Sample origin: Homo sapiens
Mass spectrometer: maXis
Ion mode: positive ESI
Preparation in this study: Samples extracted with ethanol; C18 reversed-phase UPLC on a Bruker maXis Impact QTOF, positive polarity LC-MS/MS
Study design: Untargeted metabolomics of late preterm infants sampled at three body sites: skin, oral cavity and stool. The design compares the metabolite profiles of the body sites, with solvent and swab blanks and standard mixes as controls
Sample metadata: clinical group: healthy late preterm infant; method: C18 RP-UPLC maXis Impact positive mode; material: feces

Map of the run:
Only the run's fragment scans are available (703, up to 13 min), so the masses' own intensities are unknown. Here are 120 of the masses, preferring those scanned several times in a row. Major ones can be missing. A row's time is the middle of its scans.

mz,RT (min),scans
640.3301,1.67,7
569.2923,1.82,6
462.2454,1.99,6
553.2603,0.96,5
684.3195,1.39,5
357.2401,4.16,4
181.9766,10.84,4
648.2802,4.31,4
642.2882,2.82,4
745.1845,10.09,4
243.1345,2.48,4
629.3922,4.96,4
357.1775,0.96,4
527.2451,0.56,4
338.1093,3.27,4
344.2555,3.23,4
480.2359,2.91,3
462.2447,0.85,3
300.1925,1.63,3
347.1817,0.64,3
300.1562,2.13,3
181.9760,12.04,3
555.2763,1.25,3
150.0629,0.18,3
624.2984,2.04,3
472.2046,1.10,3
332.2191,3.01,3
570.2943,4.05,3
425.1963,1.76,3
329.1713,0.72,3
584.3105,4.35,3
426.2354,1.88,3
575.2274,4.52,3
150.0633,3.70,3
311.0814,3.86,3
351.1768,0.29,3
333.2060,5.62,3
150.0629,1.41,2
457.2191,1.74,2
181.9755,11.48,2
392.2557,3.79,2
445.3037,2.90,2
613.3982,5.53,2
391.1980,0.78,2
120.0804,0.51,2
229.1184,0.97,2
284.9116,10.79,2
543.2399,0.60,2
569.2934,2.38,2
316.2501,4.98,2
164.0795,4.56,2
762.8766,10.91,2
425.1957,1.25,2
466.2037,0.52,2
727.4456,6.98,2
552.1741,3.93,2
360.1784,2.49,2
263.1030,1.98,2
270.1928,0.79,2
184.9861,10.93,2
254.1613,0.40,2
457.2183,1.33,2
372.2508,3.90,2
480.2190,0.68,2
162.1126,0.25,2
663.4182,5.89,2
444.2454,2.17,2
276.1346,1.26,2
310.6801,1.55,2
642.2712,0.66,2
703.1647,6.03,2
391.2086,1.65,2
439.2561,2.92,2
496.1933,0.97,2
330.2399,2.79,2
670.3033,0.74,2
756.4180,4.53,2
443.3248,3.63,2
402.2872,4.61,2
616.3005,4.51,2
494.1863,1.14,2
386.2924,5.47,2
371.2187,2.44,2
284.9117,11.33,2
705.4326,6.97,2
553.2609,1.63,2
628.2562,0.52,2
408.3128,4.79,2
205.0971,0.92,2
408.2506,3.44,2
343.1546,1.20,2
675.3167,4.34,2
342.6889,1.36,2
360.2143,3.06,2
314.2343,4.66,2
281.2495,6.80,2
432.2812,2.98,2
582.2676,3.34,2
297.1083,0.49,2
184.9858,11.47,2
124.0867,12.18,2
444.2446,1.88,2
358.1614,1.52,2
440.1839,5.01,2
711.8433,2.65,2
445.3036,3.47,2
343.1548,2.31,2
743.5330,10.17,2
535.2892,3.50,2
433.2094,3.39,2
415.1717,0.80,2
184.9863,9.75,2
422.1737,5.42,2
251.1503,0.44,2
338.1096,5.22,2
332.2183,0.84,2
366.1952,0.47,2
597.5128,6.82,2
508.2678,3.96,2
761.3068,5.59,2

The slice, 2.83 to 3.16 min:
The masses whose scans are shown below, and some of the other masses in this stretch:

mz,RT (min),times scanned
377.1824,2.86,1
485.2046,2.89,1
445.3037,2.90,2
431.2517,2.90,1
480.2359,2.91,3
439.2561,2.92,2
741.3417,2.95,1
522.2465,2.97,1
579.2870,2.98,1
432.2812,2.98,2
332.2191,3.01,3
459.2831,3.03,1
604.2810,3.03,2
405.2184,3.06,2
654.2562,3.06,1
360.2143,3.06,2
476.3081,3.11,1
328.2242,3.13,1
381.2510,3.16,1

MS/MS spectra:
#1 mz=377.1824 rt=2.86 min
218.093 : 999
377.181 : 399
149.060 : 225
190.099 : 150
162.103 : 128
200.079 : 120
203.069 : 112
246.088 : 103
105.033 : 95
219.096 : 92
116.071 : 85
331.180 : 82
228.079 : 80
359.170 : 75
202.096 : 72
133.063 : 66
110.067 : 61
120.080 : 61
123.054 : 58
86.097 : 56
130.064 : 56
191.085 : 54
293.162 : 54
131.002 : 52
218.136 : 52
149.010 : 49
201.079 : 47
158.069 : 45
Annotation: Low-mass fragments fit 116.071 C5H10NO2+, 86.097 C5H12N+. Ranked ion formulas (unconfirmed): C18H25N4O5+, score 0.49. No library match.

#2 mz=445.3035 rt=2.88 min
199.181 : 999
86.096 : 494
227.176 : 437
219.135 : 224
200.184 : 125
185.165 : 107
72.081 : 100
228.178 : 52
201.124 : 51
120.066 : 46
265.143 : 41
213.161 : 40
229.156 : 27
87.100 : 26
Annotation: Ion C21H41N4O6+, likely [M+H]+ of C21H40N4O6; structure open. (p = 0.99). Class: Polypeptides.
Peak assignments: 72.081: C4H10N+; 86.096: C5H12N+; 120.066: C4H10NO3+; 185.165: C10H21N2O+; 199.181: C11H23N2O+; 201.124: C9H17N2O3+; 213.161: C11H21N2O2+; 219.135: C9H19N2O4+; 227.176: C12H23N2O2+; 265.143: C10H21N2O6+

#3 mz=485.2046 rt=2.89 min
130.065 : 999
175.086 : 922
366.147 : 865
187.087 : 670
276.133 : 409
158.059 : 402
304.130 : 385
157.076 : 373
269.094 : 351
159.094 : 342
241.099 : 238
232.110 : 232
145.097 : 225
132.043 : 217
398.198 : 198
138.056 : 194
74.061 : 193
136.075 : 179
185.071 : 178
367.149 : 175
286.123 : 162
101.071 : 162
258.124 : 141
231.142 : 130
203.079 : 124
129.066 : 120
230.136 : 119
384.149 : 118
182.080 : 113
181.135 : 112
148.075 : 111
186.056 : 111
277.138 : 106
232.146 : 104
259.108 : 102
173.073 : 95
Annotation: Ion C24H29N4O7+, likely [M+H]+ of C24H28N4O7; structure open. (p = 0.96).
Peak assignments: 74.061: C3H8NO+; 101.071: C4H9N2O+; 129.066: C5H9N2O2+; 130.065: C9H8N+; 136.075: C8H10NO+; 138.056: C7H8NO2+; 145.097: C6H13N2O2+; 148.075: C9H10NO+; 157.076: C10H9N2+; 158.059: C10H8NO+; 173.073: C10H9N2O+; 175.086: C10H11N2O+; 181.135: C10H17N2O+; 185.071: C11H9N2O+; 186.056: C11H8NO2+; 187.087: C11H11N2O+; 232.146: C13H18N3O+; 241.099: C14H13N2O2+; 258.124: C14H16N3O2+; 259.108: C14H15N2O3+; 269.094: C15H13N2O3+; 276.133: C14H18N3O3+; 286.123: C20H16NO+; 304.130: C15H18N3O4+; 366.147: C20H20N3O4+; 384.149: C21H22NO6+; 398.198: C23H28NO5+ (CHN3O2 lost)

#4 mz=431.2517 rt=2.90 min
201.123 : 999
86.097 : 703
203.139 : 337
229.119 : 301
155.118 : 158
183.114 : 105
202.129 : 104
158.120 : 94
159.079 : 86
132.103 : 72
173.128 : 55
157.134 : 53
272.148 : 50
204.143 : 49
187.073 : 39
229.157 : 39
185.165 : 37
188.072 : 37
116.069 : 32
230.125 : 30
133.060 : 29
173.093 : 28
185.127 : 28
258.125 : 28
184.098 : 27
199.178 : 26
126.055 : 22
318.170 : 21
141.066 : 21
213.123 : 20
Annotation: Ion C19H35N4O7+, likely [M+H]+ of C19H34N4O7; structure open. (p = 0.96).
Peak assignments: 86.097: C5H12N+; 132.103: C6H14NO2+; 155.118: C8H15N2O+; 157.134: C8H17N2O+; 173.128: C8H17N2O2+; 183.114: C9H15N2O2+; 201.123: C9H17N2O3+; 203.139: C9H19N2O3+; 229.119: C10H17N2O4+

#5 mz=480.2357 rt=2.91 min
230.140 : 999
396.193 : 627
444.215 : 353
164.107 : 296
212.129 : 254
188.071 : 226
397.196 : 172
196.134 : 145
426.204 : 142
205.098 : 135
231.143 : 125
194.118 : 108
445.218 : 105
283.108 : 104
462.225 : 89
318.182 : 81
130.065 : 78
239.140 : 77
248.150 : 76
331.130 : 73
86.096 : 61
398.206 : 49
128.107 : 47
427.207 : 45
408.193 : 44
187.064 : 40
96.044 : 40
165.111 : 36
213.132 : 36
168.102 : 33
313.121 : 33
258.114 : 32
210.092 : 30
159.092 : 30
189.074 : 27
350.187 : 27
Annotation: Ion C23H34N3O8+, likely [M+H]+ of C23H33N3O8; structure open. (p = 0.94).
Peak assignments: 86.096: C5H12N+; 96.044: C5H6NO+; 128.107: C7H14NO+; 130.065: C9H8N+; 164.107: C10H14NO+; 188.071: C11H10NO2+; 194.118: C11H16NO2+; 196.134: C11H18NO2+; 205.098: C11H13N2O2+; 212.129: C11H18NO3+; 230.140: C11H20NO4+; 239.140: C12H19N2O3+; 248.150: C11H22NO5+; 318.182: C17H24N3O3+; 396.193: C22H26N3O4+; 408.193: C23H26N3O4+; 426.204: C23H28N3O5+ (3 H2O lost); 444.215: C23H30N3O6+ (2 H2O lost); 462.225: C23H32N3O7+ (H2O lost)
Ranked candidates for C23H33N3O8 [M+H]+: CC(C)CC(NCC(=O)C(O)C(O)C(O)CO)C(=O)NC(Cc1c[nH]c2ccccc12)C(=O)O (in silico): 0.15; CCC(C)C(NCC(=O)C(O)C(O)C(O)CO)C(=O)NC(Cc1c[nH]c2ccccc12)C(=O)O (in silico): 0.04; other: 0.81

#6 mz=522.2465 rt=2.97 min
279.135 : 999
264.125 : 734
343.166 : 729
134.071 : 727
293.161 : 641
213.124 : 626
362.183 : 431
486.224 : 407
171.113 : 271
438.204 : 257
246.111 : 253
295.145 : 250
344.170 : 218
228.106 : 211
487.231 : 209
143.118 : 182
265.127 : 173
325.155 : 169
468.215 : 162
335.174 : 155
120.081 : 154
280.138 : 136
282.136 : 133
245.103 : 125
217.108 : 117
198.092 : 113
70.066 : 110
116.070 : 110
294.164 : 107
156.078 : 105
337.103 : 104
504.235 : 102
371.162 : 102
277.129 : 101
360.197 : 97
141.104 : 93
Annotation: Mass differences fit H2O to 504.235, 2 H2O to 486.224, 3 H2O to 468.215. Low-mass fragments fit 116.070 C5H10NO2+, 70.066 C4H8N+. Ranked ion formulas (unconfirmed): C25H36N3O9+, score 0.18. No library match.

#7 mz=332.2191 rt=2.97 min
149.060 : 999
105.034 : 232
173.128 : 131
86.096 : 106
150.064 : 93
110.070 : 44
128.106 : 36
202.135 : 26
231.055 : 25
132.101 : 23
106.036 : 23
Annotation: Ion C15H30N3O5+, likely [M+H]+ of C15H29N3O5; structure open. A better scan would help confirm this. (p = 0.90).
Peak assignments: 86.096: C5H12N+; 105.034: C7H5O+; 110.070: C5H8N3+; 149.060: C9H9O2+; 173.128: C8H17N2O2+
Ranked candidates for C15H29N3O5 [M+H]+: Ser-Leu-Leu, CC(C)CC(NC(=O)C(CC(C)C)NC(=O)C(N)CO)C(=O)O: 0.12; Ser-Ile-Leu, CCC(C)C(NC(=O)C(N)CO)C(=O)NC(CC(C)C)C(=O)O: 0.04; Ser-Leu-Ile, CCC(C)C(NC(=O)C(CC(C)C)NC(=O)C(N)CO)C(=O)O: 0.03; Ser-Ile-Ile, CCC(C)C(NC(=O)C(NC(=O)C(N)CO)C(C)CC)C(=O)O: 0.03; other: 0.78

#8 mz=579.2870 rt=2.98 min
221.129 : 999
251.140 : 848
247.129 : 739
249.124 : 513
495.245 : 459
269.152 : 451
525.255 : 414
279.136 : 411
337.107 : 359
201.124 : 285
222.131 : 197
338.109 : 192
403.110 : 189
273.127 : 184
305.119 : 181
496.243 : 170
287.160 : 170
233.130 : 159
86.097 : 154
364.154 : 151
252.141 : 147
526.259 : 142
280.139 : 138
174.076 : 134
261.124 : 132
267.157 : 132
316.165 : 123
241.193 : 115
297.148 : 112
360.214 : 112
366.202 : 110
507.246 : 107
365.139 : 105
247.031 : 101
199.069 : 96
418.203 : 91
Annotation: Mass differences fit 3 H2O to 525.255. Low-mass fragments fit 86.097 C5H12N+. No confident formula. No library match.

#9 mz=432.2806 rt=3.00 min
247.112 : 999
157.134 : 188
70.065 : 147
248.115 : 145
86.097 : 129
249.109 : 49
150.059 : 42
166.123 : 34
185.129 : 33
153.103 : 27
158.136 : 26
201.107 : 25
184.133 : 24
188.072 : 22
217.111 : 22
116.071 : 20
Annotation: Low-mass fragments fit 86.097 C5H12N+, 70.065 C4H8N+. No confident formula. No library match.

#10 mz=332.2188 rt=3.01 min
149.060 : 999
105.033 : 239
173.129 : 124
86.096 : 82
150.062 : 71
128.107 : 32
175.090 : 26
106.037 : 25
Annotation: Ion C15H30N3O5+, likely [M+H]+ of C15H29N3O5; structure open. A better scan would help confirm this. (p = 0.91).
Peak assignments: 86.096: C5H12N+; 105.033: C7H5O+; 149.060: C9H9O2+; 173.129: C8H17N2O2+
Ranked candidates for C15H29N3O5 [M+H]+: Ser-Leu-Leu, CC(C)CC(NC(=O)C(CC(C)C)NC(=O)C(N)CO)C(=O)O: 0.14; Ser-Ile-Leu, CCC(C)C(NC(=O)C(N)CO)C(=O)NC(CC(C)C)C(=O)O: 0.04; Ser-Leu-Ile, CCC(C)C(NC(=O)C(CC(C)C)NC(=O)C(N)CO)C(=O)O: 0.04; Ser-Ile-Ile, CCC(C)C(NC(=O)C(NC(=O)C(N)CO)C(C)CC)C(=O)O: 0.03; other: 0.75

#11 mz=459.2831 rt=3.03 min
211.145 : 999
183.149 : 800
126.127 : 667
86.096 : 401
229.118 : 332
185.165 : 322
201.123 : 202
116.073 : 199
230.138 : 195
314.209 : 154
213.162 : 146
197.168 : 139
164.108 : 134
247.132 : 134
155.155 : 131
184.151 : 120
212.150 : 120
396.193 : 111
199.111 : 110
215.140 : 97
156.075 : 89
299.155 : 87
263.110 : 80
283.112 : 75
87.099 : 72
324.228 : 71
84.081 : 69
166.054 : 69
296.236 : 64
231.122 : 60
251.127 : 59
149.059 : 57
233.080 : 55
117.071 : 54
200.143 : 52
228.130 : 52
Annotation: Low-mass fragments fit 155.155 C9H19N2+, 126.127 C8H16N+, 86.096 C5H12N+, 84.081 C5H10N+. No confident formula. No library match.

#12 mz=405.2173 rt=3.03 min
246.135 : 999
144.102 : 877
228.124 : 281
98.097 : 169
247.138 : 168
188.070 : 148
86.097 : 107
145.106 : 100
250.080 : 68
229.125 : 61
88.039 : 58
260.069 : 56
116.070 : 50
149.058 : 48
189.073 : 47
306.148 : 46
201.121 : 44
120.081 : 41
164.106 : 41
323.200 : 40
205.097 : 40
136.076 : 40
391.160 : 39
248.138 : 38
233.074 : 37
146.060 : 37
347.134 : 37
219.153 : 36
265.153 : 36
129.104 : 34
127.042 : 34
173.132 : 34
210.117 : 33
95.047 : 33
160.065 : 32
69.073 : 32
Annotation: Low-mass fragments fit 116.070 C5H10NO2+, 98.097 C6H12N+, 88.039 C3H6NO2+, 86.097 C5H12N+. No confident formula. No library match.

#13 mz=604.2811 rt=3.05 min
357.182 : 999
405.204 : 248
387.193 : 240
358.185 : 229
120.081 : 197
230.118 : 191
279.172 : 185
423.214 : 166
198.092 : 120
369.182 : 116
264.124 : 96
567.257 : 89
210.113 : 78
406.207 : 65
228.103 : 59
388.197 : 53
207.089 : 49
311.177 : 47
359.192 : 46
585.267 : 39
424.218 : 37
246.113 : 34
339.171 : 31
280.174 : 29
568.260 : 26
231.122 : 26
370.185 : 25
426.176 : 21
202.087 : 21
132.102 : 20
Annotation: Ranked ion formulas (unconfirmed): C28H46NO11S+, score 0.15. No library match.

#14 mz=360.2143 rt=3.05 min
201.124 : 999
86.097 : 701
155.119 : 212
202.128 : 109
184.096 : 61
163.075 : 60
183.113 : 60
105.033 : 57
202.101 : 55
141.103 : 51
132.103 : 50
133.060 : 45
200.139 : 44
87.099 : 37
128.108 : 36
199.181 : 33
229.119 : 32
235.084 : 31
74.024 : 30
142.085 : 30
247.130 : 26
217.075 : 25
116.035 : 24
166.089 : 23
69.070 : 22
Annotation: Ion C16H30N3O6+, likely [M+H]+ of C16H29N3O6; structure open. (p = 0.96). Class: Polypeptides.
Peak assignments: 86.097: C5H12N+; 105.033: C7H5O+; 132.103: C6H14NO2+; 133.060: C4H9N2O3+; 141.103: C7H13N2O+; 155.119: C8H15N2O+; 163.075: C10H11O2+; 183.113: C9H15N2O2+; 184.096: C9H14NO3+; 200.139: C9H18N3O2+; 201.124: C9H17N2O3+
Ranked candidates for C16H29N3O6 [M+H]+: Asp-Ile-Ile, CCC(C)C(NC(=O)C(NC(=O)C(N)CC(=O)O)C(C)CC)C(=O)O: 0.11; Asp-Leu-Ile, CCC(C)C(NC(=O)C(CC(C)C)NC(=O)C(N)CC(=O)O)C(=O)O: 0.08; Asp-Leu-Leu, CC(C)CC(NC(=O)C(CC(C)C)NC(=O)C(N)CC(=O)O)C(=O)O: 0.07; Asp-Ile-Leu, CCC(C)C(NC(=O)C(N)CC(=O)O)C(=O)NC(CC(C)C)C(=O)O: 0.07; other: 0.67

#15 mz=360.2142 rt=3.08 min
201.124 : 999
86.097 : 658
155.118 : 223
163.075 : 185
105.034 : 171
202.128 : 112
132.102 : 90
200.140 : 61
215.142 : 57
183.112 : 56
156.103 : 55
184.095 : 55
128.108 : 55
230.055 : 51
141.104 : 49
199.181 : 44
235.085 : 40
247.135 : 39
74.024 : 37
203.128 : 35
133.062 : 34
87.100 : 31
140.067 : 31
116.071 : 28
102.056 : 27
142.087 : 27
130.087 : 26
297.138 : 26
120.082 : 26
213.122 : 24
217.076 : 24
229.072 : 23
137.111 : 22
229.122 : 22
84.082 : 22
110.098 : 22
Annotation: Tentatively Asp-Leu-Ile, CCC(C)C(NC(=O)C(CC(C)C)NC(=O)C(N)CC(=O)O)C(=O)O or a related isomer (C16H29N3O6, [M+H]+). (p = 0.51).
Peak assignments: 86.097: C5H12N+; 105.034: C7H5O+; 128.108: C7H14NO+; 132.102: C6H14NO2+; 141.104: C7H13N2O+; 155.118: C8H15N2O+; 156.103: C8H14NO2+; 163.075: C10H11O2+; 183.112: C9H15N2O2+; 184.095: C4H14N3O5+; 199.181: C11H23N2O+; 200.140: C9H18N3O2+; 201.124: C9H17N2O3+

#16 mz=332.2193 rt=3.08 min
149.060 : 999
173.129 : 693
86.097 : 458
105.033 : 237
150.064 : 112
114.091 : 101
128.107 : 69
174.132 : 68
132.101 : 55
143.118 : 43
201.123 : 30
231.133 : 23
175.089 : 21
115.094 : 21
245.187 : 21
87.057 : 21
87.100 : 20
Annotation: Ion C15H30N3O5+, likely [M+H]+ of C15H29N3O5; structure open. (p = 0.97).
Peak assignments: 86.097: C5H12N+; 105.033: C7H5O+; 114.091: C6H12NO+; 128.107: C7H14NO+; 132.101: C6H14NO2+; 143.118: C7H15N2O+; 149.060: C9H9O2+; 173.129: C8H17N2O2+
Ranked candidates for C15H29N3O5 [M+H]+: Ser-Leu-Leu, CC(C)CC(NC(=O)C(CC(C)C)NC(=O)C(N)CO)C(=O)O: 0.15; Ser-Ile-Leu, CCC(C)C(NC(=O)C(N)CO)C(=O)NC(CC(C)C)C(=O)O: 0.05; Ser-Leu-Ile, CCC(C)C(NC(=O)C(CC(C)C)NC(=O)C(N)CO)C(=O)O: 0.04; Ser-Ile-Ile, CCC(C)C(NC(=O)C(NC(=O)C(N)CO)C(C)CC)C(=O)O: 0.04; other: 0.72

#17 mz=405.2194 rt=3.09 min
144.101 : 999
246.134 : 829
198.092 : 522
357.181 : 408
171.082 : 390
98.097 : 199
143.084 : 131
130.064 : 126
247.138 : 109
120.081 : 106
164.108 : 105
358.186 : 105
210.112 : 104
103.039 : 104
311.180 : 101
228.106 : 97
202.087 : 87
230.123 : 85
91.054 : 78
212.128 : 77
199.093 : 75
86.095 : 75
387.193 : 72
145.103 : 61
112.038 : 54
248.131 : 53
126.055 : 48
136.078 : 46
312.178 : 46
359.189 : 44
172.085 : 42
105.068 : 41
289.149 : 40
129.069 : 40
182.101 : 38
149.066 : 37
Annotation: Low-mass fragments fit 98.097 C6H12N+, 86.095 C5H12N+. No confident formula. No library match.

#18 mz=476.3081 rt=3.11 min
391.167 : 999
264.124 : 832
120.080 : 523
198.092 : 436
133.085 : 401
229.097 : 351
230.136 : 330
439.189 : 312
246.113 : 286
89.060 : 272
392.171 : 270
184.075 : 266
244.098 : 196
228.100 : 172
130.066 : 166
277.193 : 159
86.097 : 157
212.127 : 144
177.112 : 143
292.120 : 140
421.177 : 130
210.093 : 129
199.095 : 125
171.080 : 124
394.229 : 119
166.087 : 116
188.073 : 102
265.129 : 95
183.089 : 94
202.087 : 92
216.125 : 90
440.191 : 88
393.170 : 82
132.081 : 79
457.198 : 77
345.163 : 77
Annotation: Tentative composition C20H46NO11+.

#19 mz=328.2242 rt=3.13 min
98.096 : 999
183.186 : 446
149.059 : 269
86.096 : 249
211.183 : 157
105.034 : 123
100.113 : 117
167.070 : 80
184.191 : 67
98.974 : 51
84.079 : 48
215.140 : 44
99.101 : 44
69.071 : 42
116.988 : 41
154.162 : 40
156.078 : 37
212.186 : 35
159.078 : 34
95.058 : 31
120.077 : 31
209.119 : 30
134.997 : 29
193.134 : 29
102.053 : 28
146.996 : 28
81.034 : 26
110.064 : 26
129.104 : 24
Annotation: Tentative composition C16H30N3O4+. The call may need more than this one scan. (p = 0.59).
Peak assignments: 69.071: C5H9+; 84.079: C5H10N+; 86.096: C5H12N+; 98.096: C6H12N+; 100.113: C6H14N+; 105.034: C7H5O+; 149.059: C9H9O2+; 167.070: C9H11O3+; 183.186: C11H23N2+; 211.183: C12H23N2O+; 215.140: C10H19N2O3+
Ranked candidates for C16H29N3O4 [M+H]+: Leu-Pro-Val, CC(C)CC(N)C(=O)N1CCCC1C(=O)NC(C(=O)O)C(C)C: 0.15; Ile-Pro-Val, CCC(C)C(N)C(=O)N1CCCC1C(=O)NC(C(=O)O)C(C)C: 0.12; other: 0.73

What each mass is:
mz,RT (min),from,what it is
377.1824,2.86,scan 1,not assigned
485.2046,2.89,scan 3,probably C24H28N4O7 [M+H]+
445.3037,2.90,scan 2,probably C21H40N4O6 [M+H]+
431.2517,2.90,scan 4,probably C19H34N4O7 [M+H]+
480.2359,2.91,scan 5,probably C23H33N3O8 [M+H]+
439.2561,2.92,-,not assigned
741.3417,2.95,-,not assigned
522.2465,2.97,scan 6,not assigned
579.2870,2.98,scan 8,not assigned
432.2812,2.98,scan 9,not assigned
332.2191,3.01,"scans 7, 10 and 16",probably C15H29N3O5 [M+H]+
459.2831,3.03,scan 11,not assigned
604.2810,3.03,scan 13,not assigned
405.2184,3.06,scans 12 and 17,not assigned
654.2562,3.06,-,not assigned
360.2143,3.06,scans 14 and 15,"tentatively Asp-Leu-Ile or an isomer, C16H29N3O6 [M+H]+"
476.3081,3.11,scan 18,tentatively C20H46NO11+
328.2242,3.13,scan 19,tentatively C16H30N3O4+
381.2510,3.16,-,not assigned